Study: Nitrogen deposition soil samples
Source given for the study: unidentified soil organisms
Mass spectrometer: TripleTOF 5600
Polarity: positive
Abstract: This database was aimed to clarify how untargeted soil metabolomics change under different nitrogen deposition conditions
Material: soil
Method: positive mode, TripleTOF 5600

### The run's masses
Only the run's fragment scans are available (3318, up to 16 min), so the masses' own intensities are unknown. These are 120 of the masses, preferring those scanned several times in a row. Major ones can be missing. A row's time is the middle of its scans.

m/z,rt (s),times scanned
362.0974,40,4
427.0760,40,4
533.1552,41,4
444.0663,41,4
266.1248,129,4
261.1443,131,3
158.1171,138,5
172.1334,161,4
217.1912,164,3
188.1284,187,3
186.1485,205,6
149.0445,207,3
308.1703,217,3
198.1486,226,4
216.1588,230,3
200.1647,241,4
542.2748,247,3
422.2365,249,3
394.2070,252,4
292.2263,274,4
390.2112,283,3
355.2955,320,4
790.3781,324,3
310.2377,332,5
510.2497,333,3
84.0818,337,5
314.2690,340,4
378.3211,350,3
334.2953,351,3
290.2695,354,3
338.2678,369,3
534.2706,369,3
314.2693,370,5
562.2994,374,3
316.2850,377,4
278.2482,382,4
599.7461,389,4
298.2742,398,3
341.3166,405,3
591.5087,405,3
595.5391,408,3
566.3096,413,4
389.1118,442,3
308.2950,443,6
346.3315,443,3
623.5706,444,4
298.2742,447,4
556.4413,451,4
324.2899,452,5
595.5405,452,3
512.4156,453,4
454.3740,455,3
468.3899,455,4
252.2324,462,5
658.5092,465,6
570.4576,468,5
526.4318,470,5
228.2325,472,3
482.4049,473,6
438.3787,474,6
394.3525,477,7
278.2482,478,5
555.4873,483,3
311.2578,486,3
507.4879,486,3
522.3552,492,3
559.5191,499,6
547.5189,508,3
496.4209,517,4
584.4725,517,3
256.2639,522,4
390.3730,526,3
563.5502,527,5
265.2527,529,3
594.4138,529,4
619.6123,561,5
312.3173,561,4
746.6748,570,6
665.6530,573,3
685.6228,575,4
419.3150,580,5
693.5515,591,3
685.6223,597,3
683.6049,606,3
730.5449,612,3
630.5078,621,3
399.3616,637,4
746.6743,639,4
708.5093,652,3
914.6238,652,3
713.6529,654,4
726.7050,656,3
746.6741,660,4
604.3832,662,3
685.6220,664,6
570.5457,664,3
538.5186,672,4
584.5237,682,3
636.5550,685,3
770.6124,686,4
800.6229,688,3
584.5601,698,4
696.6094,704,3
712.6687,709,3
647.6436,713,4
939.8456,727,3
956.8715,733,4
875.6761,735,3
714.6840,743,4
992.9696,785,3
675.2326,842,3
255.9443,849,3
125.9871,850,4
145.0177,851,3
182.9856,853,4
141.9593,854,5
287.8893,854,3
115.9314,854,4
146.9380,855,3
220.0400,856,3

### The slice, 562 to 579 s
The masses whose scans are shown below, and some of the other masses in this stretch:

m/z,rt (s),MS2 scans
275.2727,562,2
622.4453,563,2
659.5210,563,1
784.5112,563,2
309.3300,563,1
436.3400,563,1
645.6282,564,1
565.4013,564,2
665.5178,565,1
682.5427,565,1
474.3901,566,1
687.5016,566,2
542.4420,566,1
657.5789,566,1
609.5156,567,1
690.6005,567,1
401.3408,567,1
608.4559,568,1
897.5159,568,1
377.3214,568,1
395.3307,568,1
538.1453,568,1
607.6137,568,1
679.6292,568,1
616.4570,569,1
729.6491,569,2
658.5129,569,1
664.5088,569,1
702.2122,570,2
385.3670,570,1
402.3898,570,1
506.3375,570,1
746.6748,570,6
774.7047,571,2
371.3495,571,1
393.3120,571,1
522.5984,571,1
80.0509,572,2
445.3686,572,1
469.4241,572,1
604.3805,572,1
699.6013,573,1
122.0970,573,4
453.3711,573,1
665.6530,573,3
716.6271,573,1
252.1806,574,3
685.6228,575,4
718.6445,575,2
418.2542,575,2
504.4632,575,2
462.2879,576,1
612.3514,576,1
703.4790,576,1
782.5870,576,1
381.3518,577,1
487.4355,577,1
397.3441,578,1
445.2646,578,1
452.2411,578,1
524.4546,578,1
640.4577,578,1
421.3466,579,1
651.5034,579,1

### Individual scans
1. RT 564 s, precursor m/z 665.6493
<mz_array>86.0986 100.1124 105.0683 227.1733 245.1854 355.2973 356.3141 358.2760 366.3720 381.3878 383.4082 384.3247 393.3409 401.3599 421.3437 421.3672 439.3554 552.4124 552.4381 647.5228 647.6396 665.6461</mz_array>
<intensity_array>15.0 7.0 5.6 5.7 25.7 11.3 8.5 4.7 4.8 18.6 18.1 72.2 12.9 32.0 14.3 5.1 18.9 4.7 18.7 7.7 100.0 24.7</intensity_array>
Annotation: Ion formula probably C42H85N2O3+. A better scan would help confirm this.

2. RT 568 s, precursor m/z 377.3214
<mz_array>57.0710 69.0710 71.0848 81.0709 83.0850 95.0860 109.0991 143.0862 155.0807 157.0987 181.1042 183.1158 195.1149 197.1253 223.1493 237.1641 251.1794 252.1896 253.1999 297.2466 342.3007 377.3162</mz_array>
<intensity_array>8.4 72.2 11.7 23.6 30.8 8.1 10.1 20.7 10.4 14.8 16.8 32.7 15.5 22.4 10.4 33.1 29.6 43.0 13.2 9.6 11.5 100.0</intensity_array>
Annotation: Formula candidates: C28H41+, score 0.65. Under C28H41+: fragment formulas: 251.1794 C19H23+, 237.1641 C18H21+, 223.1493 C17H19+, 183.1158 C14H15+, 143.0862 C11H11+, 95.0860 C7H11+, 83.0850 C6H11+, 81.0709 C6H9+, 71.0848 C5H11+, 69.0710 C5H9+, 57.0710 C4H9+.

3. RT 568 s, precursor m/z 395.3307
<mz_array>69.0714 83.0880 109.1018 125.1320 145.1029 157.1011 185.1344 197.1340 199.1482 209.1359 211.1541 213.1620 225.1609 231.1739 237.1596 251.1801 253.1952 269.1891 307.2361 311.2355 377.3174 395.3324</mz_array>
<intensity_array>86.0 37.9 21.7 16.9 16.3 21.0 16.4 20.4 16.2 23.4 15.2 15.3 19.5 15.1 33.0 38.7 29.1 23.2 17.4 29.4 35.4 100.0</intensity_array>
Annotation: Ion C28H43O+, likely [M+H]+ of C28H42O; structure open. Estimated probability 0.74. Class: Steroids and steroid derivatives.
Peak assignments:
  m/z 69.0714 C5H9+
  m/z 109.1018 C8H13+
  m/z 125.1320 C9H17+
  m/z 145.1029 C11H13+
  m/z 157.1011 C12H13+
  m/z 185.1344 C14H17+
  m/z 197.1340 C15H17+
  m/z 199.1482 C15H19+
  m/z 231.1739 C16H23O+
  m/z 251.1801 C19H23+
  m/z 253.1952 C19H25+
  m/z 269.1891 C19H25O+
  m/z 311.2355 C22H31O+ loss of C6H12
  m/z 377.3174 C28H41+ loss of H2O
  m/z 395.3324 C28H43O+ (precursor)
Candidates, with the chance of each:
  CC(C)C(C)C=CC(C)C1CC=C2C3=C(CCC21C)C1(C)CCC(O)CC1=CC3 as [M+H]+ (34%)
  Cerevisterol, CC(C)C(C)C=CC(C)C1CCC2C3=CC(O)C4(O)CC(O)CCC4(C)C3CCC21C as [M+H-2H2O]+ (14%)
  something else (52%)

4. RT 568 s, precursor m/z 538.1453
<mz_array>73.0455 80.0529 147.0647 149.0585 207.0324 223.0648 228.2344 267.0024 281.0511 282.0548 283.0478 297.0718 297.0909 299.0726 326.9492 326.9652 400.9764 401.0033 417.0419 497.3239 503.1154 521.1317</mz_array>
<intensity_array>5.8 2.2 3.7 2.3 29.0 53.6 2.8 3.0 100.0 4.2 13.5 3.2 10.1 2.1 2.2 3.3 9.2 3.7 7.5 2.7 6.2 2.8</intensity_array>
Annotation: Likely siloxane background ion. Estimated probability 0.95.

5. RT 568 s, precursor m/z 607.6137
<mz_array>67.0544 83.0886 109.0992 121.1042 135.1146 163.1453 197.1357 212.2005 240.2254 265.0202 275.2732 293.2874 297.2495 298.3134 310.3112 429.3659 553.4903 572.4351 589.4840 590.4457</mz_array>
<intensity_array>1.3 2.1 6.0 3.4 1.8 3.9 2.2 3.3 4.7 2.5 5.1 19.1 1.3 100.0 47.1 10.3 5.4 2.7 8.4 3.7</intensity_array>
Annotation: Formula candidates: C39H79N2O2+, score 0.30.

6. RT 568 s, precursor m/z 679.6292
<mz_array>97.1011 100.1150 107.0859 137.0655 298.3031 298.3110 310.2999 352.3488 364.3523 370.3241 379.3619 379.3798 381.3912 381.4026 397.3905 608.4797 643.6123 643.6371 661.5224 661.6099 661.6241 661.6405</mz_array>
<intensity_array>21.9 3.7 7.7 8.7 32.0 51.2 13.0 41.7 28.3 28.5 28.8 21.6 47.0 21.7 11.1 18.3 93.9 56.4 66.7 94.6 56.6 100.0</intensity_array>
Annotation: Precursor loses H2O to 661.6241, 2 H2O to 643.6123. Fragments with one fitting formula: 107.0859 C8H11+, 97.1011 C7H13+.

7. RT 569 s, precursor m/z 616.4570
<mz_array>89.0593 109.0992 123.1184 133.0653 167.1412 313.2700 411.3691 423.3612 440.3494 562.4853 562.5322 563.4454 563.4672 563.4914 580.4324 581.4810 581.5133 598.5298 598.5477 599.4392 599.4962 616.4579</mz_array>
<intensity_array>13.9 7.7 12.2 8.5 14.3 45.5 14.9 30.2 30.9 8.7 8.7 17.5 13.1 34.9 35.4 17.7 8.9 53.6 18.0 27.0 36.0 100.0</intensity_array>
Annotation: Precursor loses 2 H2O to 580.4324. Fragments with one fitting formula: 123.1184 C9H15+, 89.0593 C4H9O2+. Often a marker: 89.0593 (polyethylene glycol unit); isomers are possible.

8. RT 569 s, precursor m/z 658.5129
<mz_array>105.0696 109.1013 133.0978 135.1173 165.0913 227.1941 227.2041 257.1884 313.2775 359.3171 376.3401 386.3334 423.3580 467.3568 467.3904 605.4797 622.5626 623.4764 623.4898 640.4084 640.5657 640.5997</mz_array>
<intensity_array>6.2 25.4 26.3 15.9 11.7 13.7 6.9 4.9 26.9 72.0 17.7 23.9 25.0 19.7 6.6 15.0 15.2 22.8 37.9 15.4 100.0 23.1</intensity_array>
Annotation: Precursor loses H2O + NH3 to 623.4764. Fragments with one fitting formula: 135.1173 C10H15+.

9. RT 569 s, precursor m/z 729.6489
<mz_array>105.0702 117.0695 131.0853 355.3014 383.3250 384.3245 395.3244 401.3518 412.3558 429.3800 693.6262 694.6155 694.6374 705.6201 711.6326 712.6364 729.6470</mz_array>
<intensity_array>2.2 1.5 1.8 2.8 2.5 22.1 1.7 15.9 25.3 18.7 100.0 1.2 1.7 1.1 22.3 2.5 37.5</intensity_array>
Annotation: Ion C46H85N2O4+, likely [M+H]+ of C46H84N2O4; structure open. Estimated probability 0.72.
Peak assignments:
  m/z 401.3518 C26H45N2O+
  m/z 412.3558 C28H46NO+
  m/z 693.6262 C46H81N2O2+ loss of 2 H2O
  m/z 729.6470 C46H85N2O4+ (precursor)

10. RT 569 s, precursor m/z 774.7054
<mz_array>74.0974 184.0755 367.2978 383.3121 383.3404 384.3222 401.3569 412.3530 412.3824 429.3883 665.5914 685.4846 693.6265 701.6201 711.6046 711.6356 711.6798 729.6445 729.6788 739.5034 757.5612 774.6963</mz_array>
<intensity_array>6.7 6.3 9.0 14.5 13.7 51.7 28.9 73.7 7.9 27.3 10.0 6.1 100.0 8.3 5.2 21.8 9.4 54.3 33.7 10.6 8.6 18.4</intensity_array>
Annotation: Precursor loses C2H7N to 729.6445. Fragments with one fitting formula: 74.0974 C4H12N+.

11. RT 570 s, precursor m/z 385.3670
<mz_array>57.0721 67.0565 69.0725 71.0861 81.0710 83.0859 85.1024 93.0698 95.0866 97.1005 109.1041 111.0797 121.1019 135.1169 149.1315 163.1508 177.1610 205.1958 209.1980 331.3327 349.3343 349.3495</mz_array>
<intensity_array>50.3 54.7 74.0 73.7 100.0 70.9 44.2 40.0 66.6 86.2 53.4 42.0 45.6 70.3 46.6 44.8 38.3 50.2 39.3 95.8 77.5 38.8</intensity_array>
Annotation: Ion C24H49O3+, likely [M+H]+ of C24H48O3; structure open. Estimated probability 0.85. Class: Fatty Acyls. A better scan would help confirm this.
Peak assignments:
  m/z 71.0861 C5H11+
  m/z 81.0710 C6H9+
  m/z 83.0859 C6H11+
  m/z 85.1024 C6H13+
  m/z 93.0698 C7H9+
  m/z 95.0866 C7H11+
  m/z 97.1005 C7H13+
  m/z 111.0797 C7H11O+
  m/z 121.1019 C9H13+
  m/z 135.1169 C10H15+
  m/z 149.1315 C11H17+
  m/z 205.1958 C15H25+
  m/z 349.3495 C24H45O+ loss of 2 H2O

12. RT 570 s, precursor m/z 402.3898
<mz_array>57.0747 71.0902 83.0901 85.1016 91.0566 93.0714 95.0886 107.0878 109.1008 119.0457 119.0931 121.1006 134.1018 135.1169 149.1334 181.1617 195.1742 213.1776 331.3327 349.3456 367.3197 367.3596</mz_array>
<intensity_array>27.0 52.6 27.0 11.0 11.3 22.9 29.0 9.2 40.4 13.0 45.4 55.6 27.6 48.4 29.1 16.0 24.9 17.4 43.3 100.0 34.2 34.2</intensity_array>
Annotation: Fragments with one fitting formula: 149.1334 C11H17+, 93.0714 C7H9+, 85.1016 C6H13+.

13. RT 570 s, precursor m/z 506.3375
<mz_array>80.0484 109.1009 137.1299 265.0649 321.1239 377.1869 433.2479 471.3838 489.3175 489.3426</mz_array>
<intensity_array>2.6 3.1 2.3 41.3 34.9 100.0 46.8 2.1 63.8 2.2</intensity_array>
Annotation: [M+NH4]+ of C29H45O4P; best candidate, uncertain: bis(2,4-ditert-butylphenyl) methyl phosphate, COP(=O)(Oc1ccc(C(C)(C)C)cc1C(C)(C)C)Oc1ccc(C(C)(C)C)cc1C(C)(C)C. Estimated probability 0.64.
Peak assignments:
  m/z 321.1239 C17H22O4P+
  m/z 377.1869 C21H30O4P+
  m/z 433.2479 C25H38O4P+ loss of C4H11N
  m/z 489.3175 C29H46O4P+ loss of NH3
Candidates for C29H45O4P [M+NH4]+, with the chance of each:
  bis(2,4-ditert-butylphenyl) methyl phosphate, COP(=O)(Oc1ccc(C(C)(C)C)cc1C(C)(C)C)Oc1ccc(C(C)(C)C)cc1C(C)(C)C (64%)
  something else (36%)

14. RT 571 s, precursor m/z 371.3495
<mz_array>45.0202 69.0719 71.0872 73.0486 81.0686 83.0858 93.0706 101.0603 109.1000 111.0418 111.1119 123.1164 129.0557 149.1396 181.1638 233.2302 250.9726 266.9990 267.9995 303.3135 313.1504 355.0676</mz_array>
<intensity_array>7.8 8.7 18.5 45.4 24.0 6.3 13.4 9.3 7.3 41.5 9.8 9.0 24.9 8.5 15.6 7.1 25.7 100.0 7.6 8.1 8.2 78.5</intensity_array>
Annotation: Fragments with one fitting formula: 149.1396 C5H17N4O+, 93.0706 C7H9+, 83.0858 C6H11+, 71.0872 C5H11+.

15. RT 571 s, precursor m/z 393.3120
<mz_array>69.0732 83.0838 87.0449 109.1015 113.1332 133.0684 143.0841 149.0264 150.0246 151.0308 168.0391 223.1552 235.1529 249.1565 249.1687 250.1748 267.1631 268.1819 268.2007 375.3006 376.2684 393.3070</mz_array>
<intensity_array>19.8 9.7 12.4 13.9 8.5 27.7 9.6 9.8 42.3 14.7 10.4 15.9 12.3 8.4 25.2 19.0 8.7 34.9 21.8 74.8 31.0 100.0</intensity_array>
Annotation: Formula candidates: C21H46O4P+, score 0.26. Precursor loses H2O to 375.3006. Fragments with one fitting formula: 168.0391 C6H6N3O3+, 113.1332 C8H17+, 109.1015 C8H13+, 87.0449 C4H7O2+.

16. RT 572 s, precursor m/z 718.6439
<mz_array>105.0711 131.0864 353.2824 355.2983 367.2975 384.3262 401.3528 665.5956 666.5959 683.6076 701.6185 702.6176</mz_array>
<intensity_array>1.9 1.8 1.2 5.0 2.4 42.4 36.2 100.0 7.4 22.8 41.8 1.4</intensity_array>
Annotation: Ion C44H84N3O4+, likely [M+NH4]+ of C44H80N2O4; structure open. Estimated probability 0.72.
Peak assignments:
  m/z 401.3528 C26H45N2O+
  m/z 665.5956 C44H77N2O2+ loss of 2 H2O + NH3
  m/z 683.6076 C44H79N2O3+ loss of H2O + NH3
  m/z 701.6185 C44H81N2O4+ loss of NH3

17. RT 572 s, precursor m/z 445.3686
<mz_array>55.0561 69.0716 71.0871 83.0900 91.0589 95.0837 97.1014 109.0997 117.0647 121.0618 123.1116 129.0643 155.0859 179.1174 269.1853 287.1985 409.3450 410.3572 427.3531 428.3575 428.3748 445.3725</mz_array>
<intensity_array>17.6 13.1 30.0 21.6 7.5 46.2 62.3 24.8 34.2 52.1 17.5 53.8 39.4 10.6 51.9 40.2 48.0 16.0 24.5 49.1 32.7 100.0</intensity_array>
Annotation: Ion formula probably C29H49O3+.

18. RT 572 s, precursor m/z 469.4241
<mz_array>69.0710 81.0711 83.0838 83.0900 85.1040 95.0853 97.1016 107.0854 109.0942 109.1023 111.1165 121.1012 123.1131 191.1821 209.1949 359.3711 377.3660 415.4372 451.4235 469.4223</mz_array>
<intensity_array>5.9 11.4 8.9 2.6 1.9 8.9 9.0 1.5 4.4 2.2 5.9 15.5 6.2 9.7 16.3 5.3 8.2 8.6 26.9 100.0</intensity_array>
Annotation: Ion formula probably C29H57O4+.

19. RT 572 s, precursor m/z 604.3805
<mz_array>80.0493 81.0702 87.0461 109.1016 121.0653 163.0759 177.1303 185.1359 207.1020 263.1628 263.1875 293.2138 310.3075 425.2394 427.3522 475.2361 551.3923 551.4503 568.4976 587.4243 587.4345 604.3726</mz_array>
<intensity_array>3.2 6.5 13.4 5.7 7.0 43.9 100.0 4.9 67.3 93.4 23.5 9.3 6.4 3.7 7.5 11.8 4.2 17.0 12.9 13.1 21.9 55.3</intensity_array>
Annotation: Fragments with one fitting formula: 109.1016 C8H13+, 81.0702 C6H9+.

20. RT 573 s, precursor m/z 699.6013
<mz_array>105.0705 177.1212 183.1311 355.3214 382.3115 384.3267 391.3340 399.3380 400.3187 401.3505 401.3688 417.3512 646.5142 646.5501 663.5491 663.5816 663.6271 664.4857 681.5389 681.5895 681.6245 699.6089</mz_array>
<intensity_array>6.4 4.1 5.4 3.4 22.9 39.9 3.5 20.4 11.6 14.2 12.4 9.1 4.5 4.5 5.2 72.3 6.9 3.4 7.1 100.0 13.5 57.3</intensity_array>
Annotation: Precursor loses H2O to 681.5895, 2 H2O to 663.5816. Fragments with one fitting formula: 105.0705 C8H9+.

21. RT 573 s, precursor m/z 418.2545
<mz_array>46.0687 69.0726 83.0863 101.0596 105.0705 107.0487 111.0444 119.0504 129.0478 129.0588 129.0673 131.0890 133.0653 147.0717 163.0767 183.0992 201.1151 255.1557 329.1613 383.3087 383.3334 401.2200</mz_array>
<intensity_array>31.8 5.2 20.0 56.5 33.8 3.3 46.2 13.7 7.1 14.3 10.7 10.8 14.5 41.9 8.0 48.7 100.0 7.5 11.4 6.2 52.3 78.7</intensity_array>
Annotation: Fragments with one fitting formula: 105.0705 C8H9+, 83.0863 C6H11+.

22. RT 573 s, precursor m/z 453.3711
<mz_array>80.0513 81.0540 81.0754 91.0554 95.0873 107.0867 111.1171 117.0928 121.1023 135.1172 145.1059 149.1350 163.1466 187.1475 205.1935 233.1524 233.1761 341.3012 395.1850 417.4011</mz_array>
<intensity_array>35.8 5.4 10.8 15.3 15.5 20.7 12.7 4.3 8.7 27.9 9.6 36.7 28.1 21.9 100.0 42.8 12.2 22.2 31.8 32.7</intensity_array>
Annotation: Fragments with one fitting formula: 135.1172 C10H15+, 121.1023 C9H13+, 111.1171 C8H15+, 107.0867 C8H11+, 91.0554 C7H7+. Often a marker: 91.0554 (benzyl or tropylium); isomers are possible.

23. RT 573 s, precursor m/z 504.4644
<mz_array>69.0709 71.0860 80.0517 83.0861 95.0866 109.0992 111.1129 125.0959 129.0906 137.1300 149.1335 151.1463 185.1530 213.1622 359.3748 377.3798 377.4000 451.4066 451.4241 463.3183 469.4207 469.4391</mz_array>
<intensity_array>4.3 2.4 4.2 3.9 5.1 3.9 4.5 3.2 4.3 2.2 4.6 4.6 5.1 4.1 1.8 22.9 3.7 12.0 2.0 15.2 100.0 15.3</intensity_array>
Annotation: The ion is C29H62NO5+.

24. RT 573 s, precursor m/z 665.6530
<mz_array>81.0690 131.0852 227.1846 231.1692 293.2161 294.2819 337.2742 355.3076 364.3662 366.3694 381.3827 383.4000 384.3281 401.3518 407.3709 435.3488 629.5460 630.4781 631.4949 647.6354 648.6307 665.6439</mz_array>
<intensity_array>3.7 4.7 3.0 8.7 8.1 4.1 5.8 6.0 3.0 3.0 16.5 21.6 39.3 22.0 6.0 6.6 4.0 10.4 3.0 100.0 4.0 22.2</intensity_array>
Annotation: Ion formula probably C42H85N2O3+. A better scan would help confirm this.

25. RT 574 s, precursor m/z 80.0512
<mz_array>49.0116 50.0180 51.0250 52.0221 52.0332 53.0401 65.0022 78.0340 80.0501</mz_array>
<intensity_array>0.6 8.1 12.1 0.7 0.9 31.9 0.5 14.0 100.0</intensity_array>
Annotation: The ion is C5H6N+.

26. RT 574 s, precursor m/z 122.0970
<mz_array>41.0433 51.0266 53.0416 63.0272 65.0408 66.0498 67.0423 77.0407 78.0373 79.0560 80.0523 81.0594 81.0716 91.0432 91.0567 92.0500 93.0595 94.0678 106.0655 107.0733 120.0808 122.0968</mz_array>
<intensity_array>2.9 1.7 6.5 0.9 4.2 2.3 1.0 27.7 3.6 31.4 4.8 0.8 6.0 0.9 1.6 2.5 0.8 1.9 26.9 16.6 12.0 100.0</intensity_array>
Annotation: Ion formula probably C8H12N+. A better scan would help confirm this.

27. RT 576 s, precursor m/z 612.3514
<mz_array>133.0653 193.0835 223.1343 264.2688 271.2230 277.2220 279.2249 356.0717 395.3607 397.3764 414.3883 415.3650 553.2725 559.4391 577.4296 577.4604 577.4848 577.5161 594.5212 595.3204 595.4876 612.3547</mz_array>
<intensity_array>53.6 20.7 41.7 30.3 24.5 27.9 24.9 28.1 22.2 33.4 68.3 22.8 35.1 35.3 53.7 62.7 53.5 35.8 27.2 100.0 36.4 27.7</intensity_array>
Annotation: Not annotated.

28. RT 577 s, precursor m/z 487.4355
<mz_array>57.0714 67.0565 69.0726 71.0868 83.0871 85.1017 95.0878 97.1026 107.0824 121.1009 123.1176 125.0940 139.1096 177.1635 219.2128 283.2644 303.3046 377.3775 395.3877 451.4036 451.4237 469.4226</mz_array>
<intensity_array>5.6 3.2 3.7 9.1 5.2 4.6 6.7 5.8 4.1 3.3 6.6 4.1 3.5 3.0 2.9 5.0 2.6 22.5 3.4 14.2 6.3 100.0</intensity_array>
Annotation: Probably MG 26:0;O, C29H58O5, as [M+H]+. Estimated probability 0.80.
Peak assignments:
  m/z 57.0714 C4H9+
  m/z 71.0868 C5H11+
  m/z 83.0871 C6H11+
  m/z 85.1017 C6H13+
  m/z 97.1026 C7H13+
  m/z 123.1176 C9H15+
  m/z 283.2644 C18H35O2+
  m/z 377.3775 C26H49O+
  m/z 469.4226 C29H57O4+ loss of H2O

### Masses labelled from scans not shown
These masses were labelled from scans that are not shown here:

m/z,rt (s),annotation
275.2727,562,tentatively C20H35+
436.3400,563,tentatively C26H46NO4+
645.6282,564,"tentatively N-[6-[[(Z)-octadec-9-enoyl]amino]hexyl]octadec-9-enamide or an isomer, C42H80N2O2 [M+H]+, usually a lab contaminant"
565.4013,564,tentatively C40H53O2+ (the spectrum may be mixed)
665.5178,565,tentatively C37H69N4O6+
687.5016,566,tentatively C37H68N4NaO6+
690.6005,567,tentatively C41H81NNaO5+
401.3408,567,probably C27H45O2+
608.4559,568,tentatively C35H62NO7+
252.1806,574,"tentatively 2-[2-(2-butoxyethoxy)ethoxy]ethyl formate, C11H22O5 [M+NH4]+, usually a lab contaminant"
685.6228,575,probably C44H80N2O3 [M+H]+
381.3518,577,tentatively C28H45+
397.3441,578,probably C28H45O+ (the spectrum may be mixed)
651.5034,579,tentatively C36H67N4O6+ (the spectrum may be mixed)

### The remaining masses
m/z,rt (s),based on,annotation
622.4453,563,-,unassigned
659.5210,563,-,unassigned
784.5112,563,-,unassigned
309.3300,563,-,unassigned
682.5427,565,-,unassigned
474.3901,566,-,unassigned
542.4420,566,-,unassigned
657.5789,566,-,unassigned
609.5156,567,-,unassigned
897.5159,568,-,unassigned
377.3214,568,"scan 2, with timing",probably [M+H-H2O]+ of the molecule that gives 395.3307 (C28H42O)
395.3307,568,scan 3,probably C28H42O [M+H]+
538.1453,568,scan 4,probably a siloxane background ion
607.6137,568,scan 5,unassigned
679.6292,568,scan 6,unassigned
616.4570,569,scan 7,unassigned
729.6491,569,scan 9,probably C46H84N2O4 [M+H]+
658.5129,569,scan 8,unassigned
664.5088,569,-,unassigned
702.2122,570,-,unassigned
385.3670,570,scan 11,probably C24H48O3 [M+H]+
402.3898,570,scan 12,unassigned
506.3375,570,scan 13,"tentatively bis(2,4-ditert-butylphenyl) methyl phosphate, C29H45O4P [M+NH4]+, usually a lab contaminant"
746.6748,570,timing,probably [M+NH4]+ of the molecule that gives 729.6491 (C46H84N2O4)
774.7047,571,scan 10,unassigned
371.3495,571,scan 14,unassigned
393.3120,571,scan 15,unassigned
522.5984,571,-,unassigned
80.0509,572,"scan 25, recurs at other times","probably C5H6N+ (perhaps background, or a peak's tail)"
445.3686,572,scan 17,tentatively C29H49O3+
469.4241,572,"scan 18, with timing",probably [M+H-H2O]+ of the molecule that gives 487.4355 (likely MG 26:0;O)
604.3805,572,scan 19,unassigned
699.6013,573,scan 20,unassigned
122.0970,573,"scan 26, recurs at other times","tentatively C8H12N+ (perhaps background, or a peak's tail)"
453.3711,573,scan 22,unassigned
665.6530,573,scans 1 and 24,tentatively C42H85N2O3+
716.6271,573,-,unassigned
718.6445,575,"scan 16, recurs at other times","probably C44H80N2O4 [M+NH4]+ (perhaps background, or a peak's tail)"
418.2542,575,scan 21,unassigned
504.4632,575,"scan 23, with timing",probably [M+NH4]+ of the molecule that gives 487.4355 (likely MG 26:0;O)
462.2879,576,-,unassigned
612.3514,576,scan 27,unassigned
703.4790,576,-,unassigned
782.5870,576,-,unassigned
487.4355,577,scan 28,"likely MG 26:0;O, C29H58O5 [M+H]+"
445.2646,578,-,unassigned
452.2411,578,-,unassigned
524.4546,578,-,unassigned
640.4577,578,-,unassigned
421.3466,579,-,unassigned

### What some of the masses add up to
- At 568 s, 2 masses probably come from one molecule, C28H42O: 395.3307 [M+H]+ and 377.3214 [M+H-H2O]+.
- At 569 s, 2 masses probably come from one molecule, C46H84N2O4: 729.6491 [M+H]+ and 746.6748 [M+NH4]+.
- At 577 s, 3 masses probably come from one molecule, likely MG 26:0;O (C29H58O5): 487.4355 [M+H]+, 504.4632 [M+NH4]+ and 469.4241 [M+H-H2O]+.